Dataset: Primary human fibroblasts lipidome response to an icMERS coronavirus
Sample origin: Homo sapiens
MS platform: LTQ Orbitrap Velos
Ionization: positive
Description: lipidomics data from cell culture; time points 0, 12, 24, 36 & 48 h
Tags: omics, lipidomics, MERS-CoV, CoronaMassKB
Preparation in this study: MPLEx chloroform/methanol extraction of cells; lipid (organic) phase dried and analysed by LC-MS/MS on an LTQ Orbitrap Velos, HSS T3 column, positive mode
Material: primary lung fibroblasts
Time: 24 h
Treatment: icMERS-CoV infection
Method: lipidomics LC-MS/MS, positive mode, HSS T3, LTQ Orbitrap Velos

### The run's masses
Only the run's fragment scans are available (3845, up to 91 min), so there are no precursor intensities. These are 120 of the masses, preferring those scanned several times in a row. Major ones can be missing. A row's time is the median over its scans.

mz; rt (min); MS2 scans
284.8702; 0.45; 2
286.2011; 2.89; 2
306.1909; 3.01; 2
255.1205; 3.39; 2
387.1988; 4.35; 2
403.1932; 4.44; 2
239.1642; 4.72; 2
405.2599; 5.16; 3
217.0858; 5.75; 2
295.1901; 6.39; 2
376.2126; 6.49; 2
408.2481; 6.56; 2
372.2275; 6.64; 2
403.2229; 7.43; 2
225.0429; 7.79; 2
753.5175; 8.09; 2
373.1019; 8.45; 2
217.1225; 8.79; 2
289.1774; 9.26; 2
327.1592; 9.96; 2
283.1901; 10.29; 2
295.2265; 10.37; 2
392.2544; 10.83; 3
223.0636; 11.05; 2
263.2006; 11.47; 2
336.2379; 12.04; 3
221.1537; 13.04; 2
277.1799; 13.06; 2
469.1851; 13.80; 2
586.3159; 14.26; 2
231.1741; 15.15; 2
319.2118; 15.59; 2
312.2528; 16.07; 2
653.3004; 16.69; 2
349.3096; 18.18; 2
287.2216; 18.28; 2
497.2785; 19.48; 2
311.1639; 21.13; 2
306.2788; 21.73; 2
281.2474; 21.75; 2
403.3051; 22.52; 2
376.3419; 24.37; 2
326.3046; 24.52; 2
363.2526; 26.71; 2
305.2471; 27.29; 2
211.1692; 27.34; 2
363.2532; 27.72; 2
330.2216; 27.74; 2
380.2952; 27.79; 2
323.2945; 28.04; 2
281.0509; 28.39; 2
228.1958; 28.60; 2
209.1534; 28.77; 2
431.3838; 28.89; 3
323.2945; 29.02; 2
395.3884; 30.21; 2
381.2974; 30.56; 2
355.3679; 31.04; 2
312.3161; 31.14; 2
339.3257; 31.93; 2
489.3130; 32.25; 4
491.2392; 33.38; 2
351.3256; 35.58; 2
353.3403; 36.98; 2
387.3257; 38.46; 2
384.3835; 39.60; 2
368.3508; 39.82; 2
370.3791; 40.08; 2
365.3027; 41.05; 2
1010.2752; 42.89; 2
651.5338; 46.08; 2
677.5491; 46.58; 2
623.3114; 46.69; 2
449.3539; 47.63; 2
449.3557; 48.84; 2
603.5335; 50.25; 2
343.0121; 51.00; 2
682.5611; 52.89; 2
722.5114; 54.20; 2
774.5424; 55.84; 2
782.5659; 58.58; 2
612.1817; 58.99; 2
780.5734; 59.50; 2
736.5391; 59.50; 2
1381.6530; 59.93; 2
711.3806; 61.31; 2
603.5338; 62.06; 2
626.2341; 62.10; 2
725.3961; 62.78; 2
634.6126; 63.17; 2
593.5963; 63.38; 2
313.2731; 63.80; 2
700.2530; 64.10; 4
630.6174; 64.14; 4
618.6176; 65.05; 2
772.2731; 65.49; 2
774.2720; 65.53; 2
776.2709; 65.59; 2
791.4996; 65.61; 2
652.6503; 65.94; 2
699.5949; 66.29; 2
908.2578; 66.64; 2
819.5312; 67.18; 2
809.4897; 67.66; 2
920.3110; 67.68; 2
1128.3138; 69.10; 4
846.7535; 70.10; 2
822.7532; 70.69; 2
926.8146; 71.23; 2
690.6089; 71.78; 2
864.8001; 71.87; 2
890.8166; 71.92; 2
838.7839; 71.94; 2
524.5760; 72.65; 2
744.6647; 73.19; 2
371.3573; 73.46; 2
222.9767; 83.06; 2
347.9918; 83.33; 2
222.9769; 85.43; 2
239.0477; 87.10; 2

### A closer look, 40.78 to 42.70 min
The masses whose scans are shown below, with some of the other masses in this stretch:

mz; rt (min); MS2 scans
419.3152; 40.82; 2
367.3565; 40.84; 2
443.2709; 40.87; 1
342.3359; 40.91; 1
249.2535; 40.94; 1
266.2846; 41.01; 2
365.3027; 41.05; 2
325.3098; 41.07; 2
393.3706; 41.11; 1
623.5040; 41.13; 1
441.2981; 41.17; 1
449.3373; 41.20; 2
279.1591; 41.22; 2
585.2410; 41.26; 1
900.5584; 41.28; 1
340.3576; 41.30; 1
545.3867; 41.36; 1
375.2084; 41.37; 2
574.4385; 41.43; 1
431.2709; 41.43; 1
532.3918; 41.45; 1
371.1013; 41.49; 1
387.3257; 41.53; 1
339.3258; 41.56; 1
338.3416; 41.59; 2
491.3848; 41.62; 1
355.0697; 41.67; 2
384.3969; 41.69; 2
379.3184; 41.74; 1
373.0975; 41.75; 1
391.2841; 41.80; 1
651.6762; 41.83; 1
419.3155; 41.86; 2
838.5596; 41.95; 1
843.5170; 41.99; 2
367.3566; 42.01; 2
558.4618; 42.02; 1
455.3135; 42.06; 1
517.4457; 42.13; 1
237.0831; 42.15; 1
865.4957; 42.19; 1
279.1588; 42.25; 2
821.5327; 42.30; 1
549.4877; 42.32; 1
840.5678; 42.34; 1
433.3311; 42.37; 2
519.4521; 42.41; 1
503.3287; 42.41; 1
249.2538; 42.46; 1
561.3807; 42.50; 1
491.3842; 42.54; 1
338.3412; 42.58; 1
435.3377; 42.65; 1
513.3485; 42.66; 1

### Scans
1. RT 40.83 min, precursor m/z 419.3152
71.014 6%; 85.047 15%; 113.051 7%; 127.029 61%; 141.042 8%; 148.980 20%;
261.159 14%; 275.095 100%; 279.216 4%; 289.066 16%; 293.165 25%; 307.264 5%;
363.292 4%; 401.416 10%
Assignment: The ion is C26H43O4+. This scan alone may not settle the call. Much of the strong signal is not assigned to this ion.

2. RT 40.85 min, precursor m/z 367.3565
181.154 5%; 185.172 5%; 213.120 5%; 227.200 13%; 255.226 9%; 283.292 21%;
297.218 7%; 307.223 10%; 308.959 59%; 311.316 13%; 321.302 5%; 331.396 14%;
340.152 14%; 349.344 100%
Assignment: Tentative composition C24H47O2+. Much of the strong signal is not assigned to this ion.

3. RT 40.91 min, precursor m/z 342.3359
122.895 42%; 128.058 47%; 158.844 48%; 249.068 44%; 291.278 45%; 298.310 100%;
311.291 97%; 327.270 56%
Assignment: Tentative composition C21H44NO2+.

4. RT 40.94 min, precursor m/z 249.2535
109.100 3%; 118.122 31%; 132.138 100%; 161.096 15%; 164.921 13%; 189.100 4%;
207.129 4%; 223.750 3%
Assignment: By mass alone: 132.138 C7H18NO+, 118.122 C6H16NO+. Formula: undetermined. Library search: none.

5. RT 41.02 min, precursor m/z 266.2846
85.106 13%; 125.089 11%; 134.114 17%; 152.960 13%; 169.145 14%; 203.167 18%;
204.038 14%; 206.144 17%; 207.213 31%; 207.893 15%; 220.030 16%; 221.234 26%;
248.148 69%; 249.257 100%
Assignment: Tentative composition C18H36N+. Much of the strong signal is not assigned to this ion.

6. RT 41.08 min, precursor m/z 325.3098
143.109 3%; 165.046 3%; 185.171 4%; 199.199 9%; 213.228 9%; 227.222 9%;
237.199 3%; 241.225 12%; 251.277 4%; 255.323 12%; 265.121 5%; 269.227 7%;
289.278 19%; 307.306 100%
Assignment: The ion is C21H41O2+. This scan alone may not settle the call. Much of the strong signal is not assigned to this ion.

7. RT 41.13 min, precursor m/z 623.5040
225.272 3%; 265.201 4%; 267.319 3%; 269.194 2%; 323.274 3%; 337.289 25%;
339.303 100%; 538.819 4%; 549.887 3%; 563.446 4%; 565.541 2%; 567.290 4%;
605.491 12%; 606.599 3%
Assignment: Candidate ion formulas, none certain: C41H67O4+ 0.90. Top candidate: [M+H]+ of C41H66O4. Assuming C41H67O4+: fragment formulas: 605.491 C41H65O3+, 563.446 C38H59O3+, 339.303 C25H39+, 337.289 C25H37+. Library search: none.

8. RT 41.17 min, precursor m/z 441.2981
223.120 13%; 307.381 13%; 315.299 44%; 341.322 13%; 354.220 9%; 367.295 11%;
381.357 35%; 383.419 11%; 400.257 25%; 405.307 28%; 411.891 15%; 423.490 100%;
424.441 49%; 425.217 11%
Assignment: Tentative composition C26H42NaO4+. Another ion of the same compound would help confirm this.

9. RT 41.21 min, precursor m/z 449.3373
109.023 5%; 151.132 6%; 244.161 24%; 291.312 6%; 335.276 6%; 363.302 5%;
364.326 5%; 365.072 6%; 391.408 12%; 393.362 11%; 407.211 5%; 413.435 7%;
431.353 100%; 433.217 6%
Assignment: Tentative composition C26H45N2O4+. This scan alone may not settle the call. Much of the strong signal is not assigned to this ion.

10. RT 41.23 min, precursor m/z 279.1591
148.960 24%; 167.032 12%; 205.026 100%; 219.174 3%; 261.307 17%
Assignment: The ion is C16H23O4+. This scan alone may not settle the call. Much of the strong signal is not assigned to this ion.

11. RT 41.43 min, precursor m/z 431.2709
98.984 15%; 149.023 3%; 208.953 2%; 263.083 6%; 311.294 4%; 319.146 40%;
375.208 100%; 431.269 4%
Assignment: Precursor loses C4H8 to 375.208. Candidate ion formulas, none certain: C26H40O3P+ 0.12. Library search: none.

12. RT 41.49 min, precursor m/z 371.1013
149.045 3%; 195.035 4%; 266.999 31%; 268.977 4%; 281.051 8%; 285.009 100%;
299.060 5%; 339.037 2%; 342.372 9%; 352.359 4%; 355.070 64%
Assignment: Reads as siloxane background ion. This scan alone may not settle the call.

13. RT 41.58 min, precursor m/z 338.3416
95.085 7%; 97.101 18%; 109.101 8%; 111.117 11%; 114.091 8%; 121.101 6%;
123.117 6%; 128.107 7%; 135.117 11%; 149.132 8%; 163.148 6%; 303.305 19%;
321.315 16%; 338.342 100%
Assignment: Ion C22H44NO+, likely [M+H]+ of C22H43NO; structure open. Class: Fatty Acyls.
Peak assignments:
95.085: C7H11+
97.101: C7H13+
109.101: C8H13+
111.117: C8H15+
114.091: C6H12NO+
121.101: C9H13+
123.117: C9H15+
128.107: C7H14NO+
135.117: C10H15+
149.132: C11H17+
163.148: C12H19+
303.305: C22H39+ (loss of H2O + NH3)
321.315: C22H41O+ (loss of NH3)
338.342: C22H44NO+ (precursor)

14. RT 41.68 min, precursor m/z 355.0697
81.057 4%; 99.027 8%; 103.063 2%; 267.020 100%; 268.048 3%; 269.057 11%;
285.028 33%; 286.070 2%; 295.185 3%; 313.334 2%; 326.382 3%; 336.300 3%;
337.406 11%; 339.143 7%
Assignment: Reads as siloxane background ion. This scan alone may not settle the call.

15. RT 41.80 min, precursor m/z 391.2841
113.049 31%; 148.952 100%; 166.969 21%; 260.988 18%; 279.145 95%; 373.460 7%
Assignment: Tentative composition C24H39O4+. Another ion of the same compound would help confirm this. Much of the strong signal is not assigned to this ion.

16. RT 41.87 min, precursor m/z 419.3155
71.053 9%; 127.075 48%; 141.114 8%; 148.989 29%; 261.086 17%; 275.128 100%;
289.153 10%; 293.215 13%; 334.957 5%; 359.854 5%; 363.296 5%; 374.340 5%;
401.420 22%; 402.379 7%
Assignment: Tentative composition C26H43O4+. Much of the strong signal is not assigned to this ion.

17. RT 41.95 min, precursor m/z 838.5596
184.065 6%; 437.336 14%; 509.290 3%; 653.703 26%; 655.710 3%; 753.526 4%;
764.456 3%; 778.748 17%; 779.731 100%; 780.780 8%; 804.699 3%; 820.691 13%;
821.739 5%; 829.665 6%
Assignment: Tentative composition C46H81NO10P+. Another ion of the same compound would help confirm this. Much of the strong signal is not assigned to this ion.

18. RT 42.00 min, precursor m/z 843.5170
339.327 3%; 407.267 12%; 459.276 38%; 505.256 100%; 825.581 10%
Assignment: Tentative composition C46H77NaO10P+.
Peak assignments:
407.267: C22H41NaO3P+

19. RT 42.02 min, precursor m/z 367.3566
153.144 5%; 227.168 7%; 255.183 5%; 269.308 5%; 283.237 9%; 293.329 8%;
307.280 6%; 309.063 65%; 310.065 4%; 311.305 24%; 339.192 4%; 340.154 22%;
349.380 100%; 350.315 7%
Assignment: Tentative composition C24H47O2+. Much of the strong signal is not assigned to this ion.

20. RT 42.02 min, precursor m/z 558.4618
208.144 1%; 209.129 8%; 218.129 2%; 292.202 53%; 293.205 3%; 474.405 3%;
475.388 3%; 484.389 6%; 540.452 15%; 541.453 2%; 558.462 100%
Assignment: Ion C34H60N3O3+, likely [M+H]+ of C34H59N3O3; structure open.
Peak assignments:
209.129: C11H17N2O2+
292.202: C16H26N3O2+
474.405: C29H52N3O2+ (loss of C5H8O)
475.388: C29H51N2O3+ (loss of C5H9N)
484.389: C30H50N3O2+ (loss of C4H10O)
540.452: C34H58N3O2+ (loss of H2O)
558.462: C34H60N3O3+ (precursor)

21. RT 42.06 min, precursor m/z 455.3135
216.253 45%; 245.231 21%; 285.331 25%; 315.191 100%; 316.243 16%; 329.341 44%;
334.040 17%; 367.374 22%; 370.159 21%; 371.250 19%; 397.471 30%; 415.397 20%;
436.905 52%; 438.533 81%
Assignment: Tentative composition C27H44NaO4+. This scan alone may not settle the call.

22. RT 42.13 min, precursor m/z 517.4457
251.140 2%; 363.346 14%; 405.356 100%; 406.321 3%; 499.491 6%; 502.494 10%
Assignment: Candidate ion formulas, none certain: C30H61O6+ 0.50. Top candidate: [M+H]+ of C30H60O6. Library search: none.

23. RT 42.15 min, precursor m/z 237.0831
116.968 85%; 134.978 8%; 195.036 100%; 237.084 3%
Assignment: Reads as inorganic or metal-containing ion.

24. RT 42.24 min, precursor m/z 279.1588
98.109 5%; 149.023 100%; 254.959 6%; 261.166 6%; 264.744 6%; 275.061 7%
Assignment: Ion C16H23O4+, likely [M+H]+ of C16H22O4; structure open. Class: Benzene and substituted derivatives.
Peak assignments:
149.023: C8H5O3+

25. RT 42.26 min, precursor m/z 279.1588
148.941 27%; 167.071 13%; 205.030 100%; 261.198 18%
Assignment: The ion is C16H23O4+. This scan alone may not settle the call. Much of the strong signal is not assigned to this ion.

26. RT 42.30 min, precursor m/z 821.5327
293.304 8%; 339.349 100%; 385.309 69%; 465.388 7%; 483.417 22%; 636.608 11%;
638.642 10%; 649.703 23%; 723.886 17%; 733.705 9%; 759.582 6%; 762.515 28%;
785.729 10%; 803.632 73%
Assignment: Tentative composition C46H78O10P+. Another ion of the same compound would help confirm this. Much of the strong signal is not assigned to this ion.

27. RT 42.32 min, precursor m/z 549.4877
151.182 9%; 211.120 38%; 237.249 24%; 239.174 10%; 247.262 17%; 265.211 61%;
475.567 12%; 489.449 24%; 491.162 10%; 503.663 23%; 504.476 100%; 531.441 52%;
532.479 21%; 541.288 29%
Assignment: The ion is C35H65O4+. This scan alone may not settle the call. Much of the strong signal is not assigned to this ion.

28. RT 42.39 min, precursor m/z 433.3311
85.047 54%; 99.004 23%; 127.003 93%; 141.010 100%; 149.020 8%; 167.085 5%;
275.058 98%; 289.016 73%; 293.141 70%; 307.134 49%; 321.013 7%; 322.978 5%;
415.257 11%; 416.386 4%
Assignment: Tentative composition C27H45O4+. This scan alone may not settle the call. Much of the strong signal is not assigned to this ion.

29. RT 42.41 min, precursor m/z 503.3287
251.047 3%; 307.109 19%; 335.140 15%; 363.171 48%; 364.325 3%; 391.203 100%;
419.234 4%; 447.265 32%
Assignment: [M+H]+ of C30H47O4P; a weak lead is bis(2,4-ditert-butylphenyl) ethyl phosphate, CCOP(=O)(Oc1ccc(C(C)(C)C)cc1C(C)(C)C)Oc1ccc(C(C)(C)C)cc1C(C)(C)C or something close to it. Class: Organic phosphoric acids and derivatives.
Possible structures for C30H47O4P [M+H]+ (probability):
bis(2,4-ditert-butylphenyl) ethyl phosphate, CCOP(=O)(Oc1ccc(C(C)(C)C)cc1C(C)(C)C)Oc1ccc(C(C)(C)C)cc1C(C)(C)C (38%)
something else (62%)
Peak assignments:
307.109: C16H20O4P+
335.140: C18H24O4P+
363.171: C20H28O4P+
391.203: C22H32O4P+
419.234: C24H36O4P+ (loss of C6H12)
447.265: C26H40O4P+ (loss of C4H8)

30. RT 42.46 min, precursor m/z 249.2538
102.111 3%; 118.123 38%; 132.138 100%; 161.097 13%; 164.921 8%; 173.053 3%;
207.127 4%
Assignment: By mass alone: 132.138 C7H18NO+, 118.123 C6H16NO+. Formula: undetermined. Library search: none.

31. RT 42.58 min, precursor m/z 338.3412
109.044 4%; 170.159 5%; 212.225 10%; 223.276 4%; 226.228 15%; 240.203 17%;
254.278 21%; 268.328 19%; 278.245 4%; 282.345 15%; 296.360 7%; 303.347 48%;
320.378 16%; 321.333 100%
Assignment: The ion is C22H44NO+. This scan alone may not settle the call. Much of the strong signal is not assigned to this ion.

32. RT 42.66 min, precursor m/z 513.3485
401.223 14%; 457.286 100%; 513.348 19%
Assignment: Tentative composition C32H50O3P+.
Possible structures for C32H49O3P [M+H]+ (probability):
CC(C)COp1oc2c(C(C)(C)C)cc(C(C)(C)C)cc2c2cc(C(C)(C)C)cc(C(C)(C)C)c2o1 (12%)
CCCCOp1oc2c(C(C)(C)C)cc(C(C)(C)C)cc2c2cc(C(C)(C)C)cc(C(C)(C)C)c2o1 (in silico) (8%)
CC(C)COp1oc2c(CC(C)C)cc(CC(C)C)cc2c2cc(CC(C)C)cc(CC(C)C)c2o1 (4%)
something else (76%)
Peak assignments:
401.223: C24H34O3P+
457.286: C28H42O3P+ (loss of C4H8)
513.348: C32H50O3P+ (precursor)

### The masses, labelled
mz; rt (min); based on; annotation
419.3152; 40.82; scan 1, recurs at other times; probably C26H43O4+ (the spectrum may be mixed) (perhaps background, or a peak's tail)
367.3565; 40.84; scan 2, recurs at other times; tentatively C24H47O2+ (the spectrum may be mixed) (perhaps background, or a peak's tail)
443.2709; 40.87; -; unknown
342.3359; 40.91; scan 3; tentatively C21H44NO2+
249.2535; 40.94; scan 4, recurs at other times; unknown (perhaps background, or a peak's tail)
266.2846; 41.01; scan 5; tentatively C18H36N+ (the spectrum may be mixed)
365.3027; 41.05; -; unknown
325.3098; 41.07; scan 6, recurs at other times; probably C21H41O2+ (the spectrum may be mixed) (perhaps background, or a peak's tail)
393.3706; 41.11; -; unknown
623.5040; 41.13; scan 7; unknown
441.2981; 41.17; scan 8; tentatively C26H42NaO4+
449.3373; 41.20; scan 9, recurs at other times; tentatively C26H45N2O4+ (the spectrum may be mixed) (perhaps background, or a peak's tail)
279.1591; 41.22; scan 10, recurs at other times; probably C16H23O4+ (the spectrum may be mixed) (perhaps background, or a peak's tail)
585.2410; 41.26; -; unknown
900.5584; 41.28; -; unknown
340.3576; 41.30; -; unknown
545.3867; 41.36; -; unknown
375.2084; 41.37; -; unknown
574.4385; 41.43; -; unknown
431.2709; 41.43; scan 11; unknown
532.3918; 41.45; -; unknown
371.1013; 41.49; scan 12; probably a siloxane background ion
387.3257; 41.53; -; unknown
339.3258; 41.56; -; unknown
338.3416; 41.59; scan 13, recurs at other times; probably C22H43NO [M+H]+ (perhaps background, or a peak's tail)
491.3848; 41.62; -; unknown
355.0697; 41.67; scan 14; probably a siloxane background ion
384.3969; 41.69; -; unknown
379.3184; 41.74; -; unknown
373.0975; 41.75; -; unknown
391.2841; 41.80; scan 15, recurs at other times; tentatively C24H39O4+ (the spectrum may be mixed) (perhaps background, or a peak's tail)
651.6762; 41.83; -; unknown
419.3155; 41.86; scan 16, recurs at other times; tentatively C26H43O4+ (the spectrum may be mixed) (perhaps background, or a peak's tail)
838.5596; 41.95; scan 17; tentatively C46H81NO10P+ (the spectrum may be mixed)
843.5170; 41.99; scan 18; tentatively C46H77NaO10P+
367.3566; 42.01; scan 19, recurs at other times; tentatively C24H47O2+ (the spectrum may be mixed) (perhaps background, or a peak's tail)
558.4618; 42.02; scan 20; probably C34H59N3O3 [M+H]+
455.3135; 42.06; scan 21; tentatively C27H44NaO4+
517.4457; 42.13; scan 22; unknown
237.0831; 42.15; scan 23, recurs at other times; probably an inorganic or metal-containing ion (perhaps background, or a peak's tail)
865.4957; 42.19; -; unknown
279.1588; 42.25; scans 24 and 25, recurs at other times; probably C16H22O4 [M+H]+ (perhaps background, or a peak's tail)
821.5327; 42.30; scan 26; tentatively C46H78O10P+ (the spectrum may be mixed)
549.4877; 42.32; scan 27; probably C35H65O4+ (the spectrum may be mixed)
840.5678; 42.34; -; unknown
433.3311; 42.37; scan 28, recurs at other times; tentatively C27H45O4+ (the spectrum may be mixed) (perhaps background, or a peak's tail)
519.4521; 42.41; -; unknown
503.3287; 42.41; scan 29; tentatively bis(2,4-ditert-butylphenyl) ethyl phosphate or an isomer, C30H47O4P [M+H]+, usually a lab contaminant
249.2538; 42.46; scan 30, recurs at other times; unknown (perhaps background, or a peak's tail)
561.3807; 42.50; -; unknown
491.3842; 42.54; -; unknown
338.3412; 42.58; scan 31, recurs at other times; probably C22H44NO+ (the spectrum may be mixed) (perhaps background, or a peak's tail)
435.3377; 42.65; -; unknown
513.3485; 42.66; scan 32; tentatively C32H50O3P+